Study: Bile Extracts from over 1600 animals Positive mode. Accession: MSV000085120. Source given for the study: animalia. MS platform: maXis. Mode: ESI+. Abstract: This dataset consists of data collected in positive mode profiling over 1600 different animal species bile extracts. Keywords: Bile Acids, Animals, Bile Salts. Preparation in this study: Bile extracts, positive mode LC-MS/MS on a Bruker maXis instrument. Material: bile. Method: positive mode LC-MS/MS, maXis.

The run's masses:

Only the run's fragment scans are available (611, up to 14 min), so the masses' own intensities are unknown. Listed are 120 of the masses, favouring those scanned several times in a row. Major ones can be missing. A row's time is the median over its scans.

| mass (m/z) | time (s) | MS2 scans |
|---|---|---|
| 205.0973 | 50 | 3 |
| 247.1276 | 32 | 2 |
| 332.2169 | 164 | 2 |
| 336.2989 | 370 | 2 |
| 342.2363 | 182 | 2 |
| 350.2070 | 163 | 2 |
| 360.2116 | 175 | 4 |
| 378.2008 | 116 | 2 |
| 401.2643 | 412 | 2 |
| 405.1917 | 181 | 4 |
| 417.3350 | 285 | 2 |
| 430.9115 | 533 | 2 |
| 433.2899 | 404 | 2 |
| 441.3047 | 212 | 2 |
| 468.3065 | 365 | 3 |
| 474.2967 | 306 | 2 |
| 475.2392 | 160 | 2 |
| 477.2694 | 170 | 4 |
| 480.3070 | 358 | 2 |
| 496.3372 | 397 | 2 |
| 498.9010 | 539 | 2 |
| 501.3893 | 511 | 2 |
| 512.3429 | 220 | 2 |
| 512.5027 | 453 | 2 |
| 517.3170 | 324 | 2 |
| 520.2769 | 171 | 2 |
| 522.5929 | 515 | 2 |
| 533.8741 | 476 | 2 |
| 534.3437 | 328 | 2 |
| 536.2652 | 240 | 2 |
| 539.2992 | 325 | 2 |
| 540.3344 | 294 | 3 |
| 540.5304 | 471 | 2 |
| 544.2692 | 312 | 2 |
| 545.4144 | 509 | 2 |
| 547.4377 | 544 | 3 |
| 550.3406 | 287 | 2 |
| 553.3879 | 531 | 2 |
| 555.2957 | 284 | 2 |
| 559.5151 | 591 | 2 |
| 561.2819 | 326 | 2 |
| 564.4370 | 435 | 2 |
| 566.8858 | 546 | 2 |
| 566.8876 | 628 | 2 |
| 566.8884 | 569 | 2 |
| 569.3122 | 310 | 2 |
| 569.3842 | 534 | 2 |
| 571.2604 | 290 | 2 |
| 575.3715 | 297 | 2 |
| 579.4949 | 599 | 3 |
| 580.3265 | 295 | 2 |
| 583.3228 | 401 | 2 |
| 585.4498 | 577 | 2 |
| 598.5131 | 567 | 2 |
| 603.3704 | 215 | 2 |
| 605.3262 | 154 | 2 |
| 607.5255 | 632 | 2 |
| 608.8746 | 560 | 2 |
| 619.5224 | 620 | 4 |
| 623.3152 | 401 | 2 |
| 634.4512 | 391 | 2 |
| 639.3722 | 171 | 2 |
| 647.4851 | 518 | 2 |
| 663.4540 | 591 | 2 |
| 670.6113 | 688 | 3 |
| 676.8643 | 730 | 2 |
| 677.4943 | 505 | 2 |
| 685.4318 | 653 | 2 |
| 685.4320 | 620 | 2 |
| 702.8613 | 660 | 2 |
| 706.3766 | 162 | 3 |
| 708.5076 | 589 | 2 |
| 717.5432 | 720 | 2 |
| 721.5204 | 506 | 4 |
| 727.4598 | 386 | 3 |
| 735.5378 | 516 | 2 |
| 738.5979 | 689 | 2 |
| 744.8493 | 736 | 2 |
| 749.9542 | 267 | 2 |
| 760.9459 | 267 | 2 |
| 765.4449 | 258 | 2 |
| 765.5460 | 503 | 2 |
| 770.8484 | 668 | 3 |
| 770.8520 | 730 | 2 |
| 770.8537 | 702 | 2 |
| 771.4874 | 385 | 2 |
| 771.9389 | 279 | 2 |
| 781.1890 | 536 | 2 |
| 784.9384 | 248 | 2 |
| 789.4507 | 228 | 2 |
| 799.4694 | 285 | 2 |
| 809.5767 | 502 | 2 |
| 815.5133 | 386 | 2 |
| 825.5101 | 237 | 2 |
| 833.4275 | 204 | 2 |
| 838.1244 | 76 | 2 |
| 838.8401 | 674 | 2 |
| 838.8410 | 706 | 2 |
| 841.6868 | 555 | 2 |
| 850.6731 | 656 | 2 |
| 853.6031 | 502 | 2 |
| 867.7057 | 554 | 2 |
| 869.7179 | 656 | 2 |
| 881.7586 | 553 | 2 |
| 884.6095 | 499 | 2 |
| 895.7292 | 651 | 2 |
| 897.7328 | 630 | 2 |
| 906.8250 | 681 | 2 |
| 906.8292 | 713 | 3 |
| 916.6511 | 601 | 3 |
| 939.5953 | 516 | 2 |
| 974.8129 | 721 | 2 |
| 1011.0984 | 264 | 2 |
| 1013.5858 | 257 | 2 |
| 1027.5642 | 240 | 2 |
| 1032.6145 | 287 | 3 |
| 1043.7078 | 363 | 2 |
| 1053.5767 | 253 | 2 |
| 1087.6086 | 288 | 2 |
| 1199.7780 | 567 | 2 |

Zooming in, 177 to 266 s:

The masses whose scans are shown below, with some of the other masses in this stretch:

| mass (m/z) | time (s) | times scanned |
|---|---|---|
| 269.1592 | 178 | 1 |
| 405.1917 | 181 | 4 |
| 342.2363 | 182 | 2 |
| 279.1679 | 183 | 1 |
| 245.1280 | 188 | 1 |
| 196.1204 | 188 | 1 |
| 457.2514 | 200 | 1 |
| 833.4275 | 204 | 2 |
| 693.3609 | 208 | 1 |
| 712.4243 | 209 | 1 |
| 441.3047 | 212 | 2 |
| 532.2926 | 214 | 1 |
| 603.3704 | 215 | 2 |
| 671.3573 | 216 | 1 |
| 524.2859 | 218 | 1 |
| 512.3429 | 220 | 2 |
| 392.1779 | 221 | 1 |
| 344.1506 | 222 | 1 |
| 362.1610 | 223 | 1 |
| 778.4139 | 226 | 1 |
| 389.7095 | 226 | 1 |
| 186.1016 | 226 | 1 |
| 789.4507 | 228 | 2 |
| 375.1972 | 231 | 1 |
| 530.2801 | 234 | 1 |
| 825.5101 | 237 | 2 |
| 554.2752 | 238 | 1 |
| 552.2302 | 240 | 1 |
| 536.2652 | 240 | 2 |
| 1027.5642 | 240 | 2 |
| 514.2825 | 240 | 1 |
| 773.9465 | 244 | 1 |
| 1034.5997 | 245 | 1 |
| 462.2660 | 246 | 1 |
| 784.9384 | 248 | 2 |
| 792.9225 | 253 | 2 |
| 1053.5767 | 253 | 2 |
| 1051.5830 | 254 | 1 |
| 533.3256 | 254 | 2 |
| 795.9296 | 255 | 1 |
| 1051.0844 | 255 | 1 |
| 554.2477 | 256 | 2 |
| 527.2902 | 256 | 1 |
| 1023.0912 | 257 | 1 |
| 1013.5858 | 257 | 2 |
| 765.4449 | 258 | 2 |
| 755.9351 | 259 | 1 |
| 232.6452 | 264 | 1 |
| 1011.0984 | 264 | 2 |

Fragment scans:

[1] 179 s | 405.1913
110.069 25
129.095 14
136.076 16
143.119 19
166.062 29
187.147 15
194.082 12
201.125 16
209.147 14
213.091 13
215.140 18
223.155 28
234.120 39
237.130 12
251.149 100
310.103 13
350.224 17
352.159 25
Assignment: Not annotated.

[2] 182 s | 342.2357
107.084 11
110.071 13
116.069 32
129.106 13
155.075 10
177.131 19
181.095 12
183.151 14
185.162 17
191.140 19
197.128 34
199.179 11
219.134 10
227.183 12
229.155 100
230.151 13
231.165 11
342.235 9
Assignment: C17H32N3O4+; most likely C17H31N3O4 as [M+H]+. No structure assigned. A better scan would help confirm this.
Annotated peaks:
  342.235 C17H32N3O4+ precursor
  229.155 C11H21N2O3+
  219.134 C9H19N2O4+
  199.179 C11H23N2O+
  197.128 C10H17N2O2+
  191.140 C8H19N2O3+
  110.071 C5H8N3+
  107.084 C8H11+

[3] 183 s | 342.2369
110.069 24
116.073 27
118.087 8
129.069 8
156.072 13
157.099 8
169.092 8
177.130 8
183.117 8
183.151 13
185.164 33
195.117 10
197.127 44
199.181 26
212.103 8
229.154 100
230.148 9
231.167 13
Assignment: C17H32N3O4+; most likely C17H31N3O4 as [M+H]+. No structure assigned.
Annotated peaks:
  230.148 C10H20N3O3+
  229.154 C11H21N2O3+
  212.103 C9H14N3O3+
  199.181 C11H23N2O+
  197.127 C10H17N2O2+
  195.117 C15H15+
  185.164 C10H21N2O+
  183.117 C14H15+
  129.069 C10H9+
  118.087 C5H12NO2+

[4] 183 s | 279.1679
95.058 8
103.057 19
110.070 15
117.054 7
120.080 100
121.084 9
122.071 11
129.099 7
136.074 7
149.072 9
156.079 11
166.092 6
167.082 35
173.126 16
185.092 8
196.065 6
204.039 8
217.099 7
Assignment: Tentative composition C15H23N2O3+. Likely class: Carboxylic acids and derivatives.
Annotated peaks:
  185.092 C8H13N2O3+ (loss of C7H10)
  167.082 C8H11N2O2+
  149.072 C8H9N2O+
  120.080 C8H10N+
  117.054 C5H9O3+

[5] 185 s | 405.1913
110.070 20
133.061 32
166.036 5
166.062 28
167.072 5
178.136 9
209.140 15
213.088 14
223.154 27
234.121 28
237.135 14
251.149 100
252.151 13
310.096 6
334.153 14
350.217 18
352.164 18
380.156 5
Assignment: Candidate ion formulas, none certain: C23H25N4O3+, score 0.31.

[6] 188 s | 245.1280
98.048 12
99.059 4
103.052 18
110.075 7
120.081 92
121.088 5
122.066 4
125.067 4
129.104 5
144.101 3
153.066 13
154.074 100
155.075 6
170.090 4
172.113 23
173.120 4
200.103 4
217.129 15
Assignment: C14H17N2O2+; most likely C14H16N2O2 as [M+H]+. No structure assigned. Likely class: Carboxylic acids and derivatives.
Chance of each structure for C14H16N2O2 [M+H]+:
  28% cyclo(L-Phe-D-Pro), O=C1NC(Cc2ccccc2)C(=O)N2CCCC12
  72% not listed
Annotated peaks:
  172.113 C12H14N+ (loss of C2H3NO2)
  153.066 C7H9N2O2+ (loss of C7H8)
  120.081 C8H10N+

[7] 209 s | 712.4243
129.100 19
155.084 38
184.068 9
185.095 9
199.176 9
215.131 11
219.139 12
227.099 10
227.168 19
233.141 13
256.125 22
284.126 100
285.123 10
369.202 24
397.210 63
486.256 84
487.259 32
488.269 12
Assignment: Not annotated.

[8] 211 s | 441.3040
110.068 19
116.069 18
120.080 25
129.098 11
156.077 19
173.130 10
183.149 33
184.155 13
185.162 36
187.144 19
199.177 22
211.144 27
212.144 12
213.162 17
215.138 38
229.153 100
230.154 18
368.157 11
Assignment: Tentative composition C22H41N4O5+. A better scan would help confirm this.
Annotated peaks:
  229.153 C11H21N2O3+
  215.138 C10H19N2O3+
  213.162 C16H21+
  211.144 C11H19N2O2+
  187.144 C9H19N2O2+
  183.149 C10H19N2O+
  173.130 C8H17N2O2+
  156.077 C6H10N3O2+
  120.080 C8H10N+

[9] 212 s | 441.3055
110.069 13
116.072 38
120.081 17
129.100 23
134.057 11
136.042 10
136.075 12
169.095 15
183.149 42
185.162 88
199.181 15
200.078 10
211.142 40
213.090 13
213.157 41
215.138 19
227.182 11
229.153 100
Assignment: Tentative composition C22H41N4O5+.
Annotated peaks:
  229.153 C11H21N2O3+
  215.138 C10H19N2O3+
  213.157 C11H21N2O2+
  213.090 C14H13O2+
  199.181 C11H23N2O+
  183.149 C10H19N2O+
  136.075 C8H10NO+
  120.081 C8H10N+
  116.072 C5H10NO2+

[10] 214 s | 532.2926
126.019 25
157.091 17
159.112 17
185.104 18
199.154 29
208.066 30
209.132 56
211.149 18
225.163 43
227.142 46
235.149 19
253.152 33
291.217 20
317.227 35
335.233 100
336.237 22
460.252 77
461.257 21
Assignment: Tentative composition C26H46NO8S+. Likely class: Steroids and steroid derivatives.
Chance of each structure for C26H45NO8S [M+H]+:
  15% CC(CCC(=O)NCCS(=O)(=O)O)C1CCC2C3C(O)CC4C(O)C(O)CCC4(C)C3CC(O)C12C
  6% CCC12CCC(O)CC1C(O)C(O)C1C3CCC(C(C)CCC(=O)NCCS(=O)(=O)O)C3C(O)CC12
  3% CC(CCC(=O)NCCS(=O)(=O)O)C1CCC2C3C(O)CC4CC(O)C(O)CC4(C)C3CC(O)C12C (in silico)
  76% not listed
Annotated peaks:
  460.252 C26H38NO4S+
  335.233 C24H31O+
  291.217 C15H31O5+
  227.142 C16H19O+
  225.163 C17H21+
  211.149 C16H19+
  209.132 C16H17+
  126.019 C5H4NO3+

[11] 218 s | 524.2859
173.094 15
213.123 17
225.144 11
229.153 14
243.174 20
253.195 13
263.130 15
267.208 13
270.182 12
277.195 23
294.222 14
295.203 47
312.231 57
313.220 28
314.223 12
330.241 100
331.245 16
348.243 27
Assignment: Unassigned.

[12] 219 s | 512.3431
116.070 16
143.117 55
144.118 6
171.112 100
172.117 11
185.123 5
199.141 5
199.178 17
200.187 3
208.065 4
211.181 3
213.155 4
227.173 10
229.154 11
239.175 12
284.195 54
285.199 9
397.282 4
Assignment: C25H46N5O6+; most likely C25H45N5O6 as [M+H]+. No structure assigned.
Annotated peaks:
  284.195 C14H26N3O3+
  239.175 C13H23N2O2+
  229.154 C11H21N2O3+
  171.112 C8H15N2O2+
  143.117 C7H15N2O+
  116.070 C5H10NO2+

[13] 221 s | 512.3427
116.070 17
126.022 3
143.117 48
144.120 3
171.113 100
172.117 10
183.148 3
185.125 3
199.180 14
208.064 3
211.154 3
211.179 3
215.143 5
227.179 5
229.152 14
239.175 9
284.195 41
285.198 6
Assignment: C25H46N5O6+; most likely C25H45N5O6 as [M+H]+. No structure assigned.
Annotated peaks:
  284.195 C14H26N3O3+
  239.175 C13H23N2O2+
  227.179 C17H23+
  215.143 C15H19O+
  199.180 C11H23N2O+
  171.113 C8H15N2O2+
  143.117 C7H15N2O+
  116.070 C5H10NO2+

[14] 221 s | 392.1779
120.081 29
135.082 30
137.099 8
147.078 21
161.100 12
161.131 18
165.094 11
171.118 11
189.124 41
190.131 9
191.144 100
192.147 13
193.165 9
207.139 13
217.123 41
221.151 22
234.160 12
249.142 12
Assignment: By mass alone: 120.081 C8H10N+.

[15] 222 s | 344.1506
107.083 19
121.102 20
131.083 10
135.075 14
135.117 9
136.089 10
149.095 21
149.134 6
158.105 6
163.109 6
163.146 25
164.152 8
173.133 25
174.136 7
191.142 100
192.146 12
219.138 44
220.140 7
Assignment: The ion is C16H26NO5S+.
Annotated peaks:
  219.138 C14H19O2+
  191.142 C13H19O+
  173.133 C13H17+
  163.146 C12H19+
  149.095 C10H13O+
  135.117 C10H15+
  121.102 C9H13+

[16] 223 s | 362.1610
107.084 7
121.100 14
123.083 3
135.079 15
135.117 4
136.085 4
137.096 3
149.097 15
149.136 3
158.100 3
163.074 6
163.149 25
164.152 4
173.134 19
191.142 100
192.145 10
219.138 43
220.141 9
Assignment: Tentative composition C16H28NO6S+.
Annotated peaks:
  219.138 C14H19O2+
  191.142 C13H19O+
  173.134 C10H21S+
  163.149 C12H19+
  163.074 C10H11O2+
  149.097 C10H13O+
  135.079 C9H11O+
  121.100 C9H13+

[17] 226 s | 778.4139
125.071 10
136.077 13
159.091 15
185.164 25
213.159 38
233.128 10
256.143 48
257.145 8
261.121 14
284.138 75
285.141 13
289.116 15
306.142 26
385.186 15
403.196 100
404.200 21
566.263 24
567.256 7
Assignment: Tentatively CCC(C)C(N)C(=O)NC(C(=O)NC(Cc1ccc(O)cc1)C(=O)N1CCCC1C(=O)NC(Cc1c[nH]c2ccccc12)C(=O)NC(C(=O)O)C(C)O)C(C)C or a related isomer (C40H55N7O9, [M+H]+). Likely class: Polypeptides.
Chance of each structure for C40H55N7O9 [M+H]+:
  23% CCC(C)C(N)C(=O)NC(C(=O)NC(Cc1ccc(O)cc1)C(=O)N1CCCC1C(=O)NC(Cc1c[nH]c2ccccc12)C(=O)NC(C(=O)O)C(C)O)C(C)C
  77% not listed
Annotated peaks:
  566.263 C29H36N5O7+
  284.138 C16H18N3O2+
  256.143 C15H18N3O+
  233.128 C13H17N2O2+
  213.159 C11H21N2O2+
  185.164 C10H21N2O+
  159.091 C10H11N2+
  136.077 C8H10NO+
  125.071 C6H9N2O+

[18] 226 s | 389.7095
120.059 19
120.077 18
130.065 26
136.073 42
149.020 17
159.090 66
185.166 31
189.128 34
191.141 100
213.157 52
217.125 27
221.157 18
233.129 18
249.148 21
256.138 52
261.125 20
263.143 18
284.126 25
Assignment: By mass alone: 130.065 C9H8N+.

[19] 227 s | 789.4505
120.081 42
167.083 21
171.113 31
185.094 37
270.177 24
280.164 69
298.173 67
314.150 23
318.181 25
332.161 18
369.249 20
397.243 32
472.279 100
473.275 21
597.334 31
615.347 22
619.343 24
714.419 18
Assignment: C38H61N8O10+; most likely C38H60N8O10 as [M+H]+. No structure assigned. Likely class: Polypeptides.
Annotated peaks:
  714.419 C36H56N7O8+ (loss of C2H5NO2)
  318.181 C17H24N3O3+
  314.150 C17H20N3O3+
  280.164 C14H22N3O3+
  270.177 C8H24N5O5+
  171.113 C8H15N2O2+
  120.081 C8H10N+

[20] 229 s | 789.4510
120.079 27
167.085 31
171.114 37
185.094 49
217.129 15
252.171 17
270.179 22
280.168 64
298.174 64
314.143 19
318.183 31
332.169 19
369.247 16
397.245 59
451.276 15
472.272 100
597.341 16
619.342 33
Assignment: C38H61N8O10+; most likely C38H60N8O10 as [M+H]+. No structure assigned. Likely class: Polypeptides.
Annotated peaks:
  280.168 C19H22NO+
  252.171 C13H22N3O2+
  217.129 C8H17N4O3+
  167.085 C13H11+
  120.079 C8H10N+

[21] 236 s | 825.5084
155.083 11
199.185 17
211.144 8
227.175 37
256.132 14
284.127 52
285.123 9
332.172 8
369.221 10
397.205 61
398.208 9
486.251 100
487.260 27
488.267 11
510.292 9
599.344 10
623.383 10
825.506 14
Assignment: Tentative composition C39H69N8O11+. A better scan would help confirm this.
Annotated peaks:
  825.506 C39H69N8O11+ precursor
  227.175 C12H23N2O2+
  211.144 C11H19N2O2+

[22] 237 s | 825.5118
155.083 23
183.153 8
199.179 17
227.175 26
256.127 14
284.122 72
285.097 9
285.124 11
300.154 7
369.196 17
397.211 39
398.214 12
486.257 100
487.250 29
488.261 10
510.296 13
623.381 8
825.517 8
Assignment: Tentative composition C39H69N8O11+.
Annotated peaks:
  256.127 C11H18N3O4+
  227.175 C12H23N2O2+

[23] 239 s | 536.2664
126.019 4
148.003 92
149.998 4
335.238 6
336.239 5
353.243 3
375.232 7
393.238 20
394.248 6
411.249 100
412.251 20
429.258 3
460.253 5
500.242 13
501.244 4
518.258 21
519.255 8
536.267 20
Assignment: Tentatively CC(CCC(=O)NCCS(=O)(=O)O)C1CCC2C3C(O)CC4CC(O)CCC4(C)C3CC(=O)C12C or a related isomer (C26H43NO7S, [M+Na]+). Likely class: Steroids and steroid derivatives.
Annotated peaks:
  536.267 C26H43NNaO7S+ precursor
  518.258 C26H41NNaO6S+ (loss of H2O)
  460.253 C26H38NO4S+
  411.249 C24H36NaO4+
  336.239 C16H34NO6+
  149.998 C5H5NNaOS+

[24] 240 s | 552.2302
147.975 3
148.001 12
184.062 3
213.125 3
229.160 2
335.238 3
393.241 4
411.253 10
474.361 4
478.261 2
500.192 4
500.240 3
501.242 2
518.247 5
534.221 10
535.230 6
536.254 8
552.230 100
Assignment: Tentative composition C24H34N5O10+. The call may need more than this one scan.
Chance of each structure for C24H33N5O10 [M+H]+:
  29% CC(NC(=O)C(N)CC(=O)O)C(=O)NC(Cc1ccc(O)cc1)C(=O)N1CCCC1C(=O)NC(CO)C(=O)O
  71% not listed
Annotated peaks:
  552.230 C24H34N5O10+ precursor
  534.221 C24H32N5O9+ (loss of H2O)
  393.241 C21H33N2O5+
  229.160 C16H21O+
  184.062 C9H6N5+

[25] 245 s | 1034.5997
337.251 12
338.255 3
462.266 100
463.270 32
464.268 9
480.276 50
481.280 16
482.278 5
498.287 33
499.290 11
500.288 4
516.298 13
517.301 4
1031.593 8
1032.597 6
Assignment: Tentative composition C46H92N5O16S2+. This ion alone may not settle the call.

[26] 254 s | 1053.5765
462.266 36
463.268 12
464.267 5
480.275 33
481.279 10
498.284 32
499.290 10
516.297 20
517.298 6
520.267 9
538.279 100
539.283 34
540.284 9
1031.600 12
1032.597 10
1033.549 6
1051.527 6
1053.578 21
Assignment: The ion is C52H90N2NaO14S2+.

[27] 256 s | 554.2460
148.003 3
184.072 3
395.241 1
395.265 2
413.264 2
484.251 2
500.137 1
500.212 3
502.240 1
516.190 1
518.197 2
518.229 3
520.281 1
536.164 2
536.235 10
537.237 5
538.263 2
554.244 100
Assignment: Precursor loses H2O to 536.235, 3 H2O to 500.212.

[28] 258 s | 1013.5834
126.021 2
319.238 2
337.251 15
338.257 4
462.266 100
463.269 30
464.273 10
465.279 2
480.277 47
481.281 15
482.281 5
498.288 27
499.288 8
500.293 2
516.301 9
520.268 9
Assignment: Tentative composition C52H89N2O13S2+. This ion alone may not settle the call.

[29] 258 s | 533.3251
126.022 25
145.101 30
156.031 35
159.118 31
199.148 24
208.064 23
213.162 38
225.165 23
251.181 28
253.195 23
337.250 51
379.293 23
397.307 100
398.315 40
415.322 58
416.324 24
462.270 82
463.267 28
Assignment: C26H49N2O7S+; most likely C26H45NO7S as [M+NH4]+. No structure assigned. Likely class: Steroids and steroid derivatives.
Chance of each structure for C26H45NO7S [M+NH4]+:
  7% CC(CCC(=O)NCCS(=O)(=O)O)C1CCC2C3(O)CCC4CC(O)CCC4(C)C3CC(O)C12C
  5% CC1CC(O)CC2CC(O)C3C(CC(O)C4(C)C(C(C)CCC(=O)NCCS(=O)(=O)O)CCC34)C12
  4% CC(CCC(=O)NCCS(=O)(=O)O)C1CCC2C3CC(O)C4CC(O)CCC4(C)C3CC(O)C12C
  3% CC(CC(=O)NCCS(=O)(=O)O)CC1CCC2C3C(O)CC4CC(O)CCC4(C)C3CC(O)C12C
  81% not listed
Annotated peaks:
  462.270 C26H40NO4S+
  415.322 C24H47O3S+
  397.307 C22H41N2O4+
  379.293 C22H39N2O3+
  253.195 C19H25+
  213.162 C16H21+
  208.064 C7H14NO4S+
  199.148 C15H19+
  159.118 C12H15+
  156.031 C3H10NO4S+
  145.101 C11H13+
  126.022 C2H8NO3S+

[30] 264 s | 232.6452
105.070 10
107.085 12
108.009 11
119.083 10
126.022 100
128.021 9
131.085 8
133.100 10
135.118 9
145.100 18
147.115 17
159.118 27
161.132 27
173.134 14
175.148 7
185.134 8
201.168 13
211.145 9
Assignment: Unknown.

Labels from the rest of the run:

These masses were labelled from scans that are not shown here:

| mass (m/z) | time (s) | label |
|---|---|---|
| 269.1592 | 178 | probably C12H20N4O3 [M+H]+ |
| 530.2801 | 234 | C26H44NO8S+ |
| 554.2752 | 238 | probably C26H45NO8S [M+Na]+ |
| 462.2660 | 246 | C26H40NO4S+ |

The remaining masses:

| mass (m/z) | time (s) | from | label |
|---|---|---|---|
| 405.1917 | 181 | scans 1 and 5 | unknown |
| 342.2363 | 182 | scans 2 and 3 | probably C17H31N3O4 [M+H]+ |
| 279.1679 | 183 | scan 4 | tentatively C15H23N2O3+ |
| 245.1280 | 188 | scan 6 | probably C14H16N2O2 [M+H]+ |
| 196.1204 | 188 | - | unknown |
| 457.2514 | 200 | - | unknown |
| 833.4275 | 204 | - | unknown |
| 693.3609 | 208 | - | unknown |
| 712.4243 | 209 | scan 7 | unknown |
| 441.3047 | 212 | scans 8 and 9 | tentatively C22H41N4O5+ |
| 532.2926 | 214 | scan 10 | tentatively C26H46NO8S+ |
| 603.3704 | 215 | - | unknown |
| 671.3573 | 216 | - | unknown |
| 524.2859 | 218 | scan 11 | unknown |
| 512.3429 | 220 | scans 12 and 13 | probably C25H45N5O6 [M+H]+ |
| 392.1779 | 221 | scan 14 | unknown |
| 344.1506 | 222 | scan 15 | C16H26NO5S+ |
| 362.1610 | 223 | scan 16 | tentatively C16H28NO6S+ |
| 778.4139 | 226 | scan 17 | tentatively CCC(C)C(N)C(=O)NC(C(=O)NC(Cc1ccc(O)cc1)C(=O)N1CCCC1C(=O)NC(Cc1c[nH]c2ccccc12)C(=O)NC(C(=O)O)C(C)O)C(C)C or an isomer, C40H55N7O9 [M+H]+ |
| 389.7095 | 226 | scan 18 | unknown |
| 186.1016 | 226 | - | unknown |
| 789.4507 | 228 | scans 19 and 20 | probably C38H60N8O10 [M+H]+ |
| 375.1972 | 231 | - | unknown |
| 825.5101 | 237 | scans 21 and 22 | tentatively C39H69N8O11+ |
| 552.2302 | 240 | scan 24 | tentatively C24H34N5O10+ |
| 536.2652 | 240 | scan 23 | tentatively CC(CCC(=O)NCCS(=O)(=O)O)C1CCC2C3C(O)CC4CC(O)CCC4(C)C3CC(=O)C12C or an isomer, C26H43NO7S [M+Na]+ |
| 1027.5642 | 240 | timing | probably [2M+H]+ of the molecule that gives 536.2652 (C26H43NO7S) |
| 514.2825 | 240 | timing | probably [M+H]+ of the molecule that gives 536.2652 (C26H43NO7S) |
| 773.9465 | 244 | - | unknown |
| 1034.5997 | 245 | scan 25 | tentatively C46H92N5O16S2+ |
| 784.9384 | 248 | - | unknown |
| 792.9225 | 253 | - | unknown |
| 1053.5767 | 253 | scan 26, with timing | probably [2M+Na]+ of the molecule that gives 533.3256 (C26H45NO7S) |
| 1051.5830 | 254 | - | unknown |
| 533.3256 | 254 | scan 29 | probably C26H45NO7S [M+NH4]+ |
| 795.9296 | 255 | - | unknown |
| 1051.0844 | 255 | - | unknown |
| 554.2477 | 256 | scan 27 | unknown |
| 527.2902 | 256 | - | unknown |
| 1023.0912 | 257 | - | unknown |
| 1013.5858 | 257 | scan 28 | tentatively C52H89N2O13S2+ |
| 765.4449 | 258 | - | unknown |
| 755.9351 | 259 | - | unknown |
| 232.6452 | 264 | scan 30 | unknown |
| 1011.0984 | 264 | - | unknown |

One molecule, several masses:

- At 240 s, 3 masses probably come from one molecule, tentatively CC(CCC(=O)NCCS(=O)(=O)O)C1CCC2C3C(O)CC4CC(O)CCC4(C)C3CC(=O)C12C or an isomer (C26H43NO7S): 536.2652 [M+Na]+, 514.2825 [M+H]+ and 1027.5642 [2M+H]+.
- At 254 s, 2 masses probably come from one molecule, C26H45NO7S: 533.3256 [M+NH4]+ and 1053.5767 [2M+Na]+.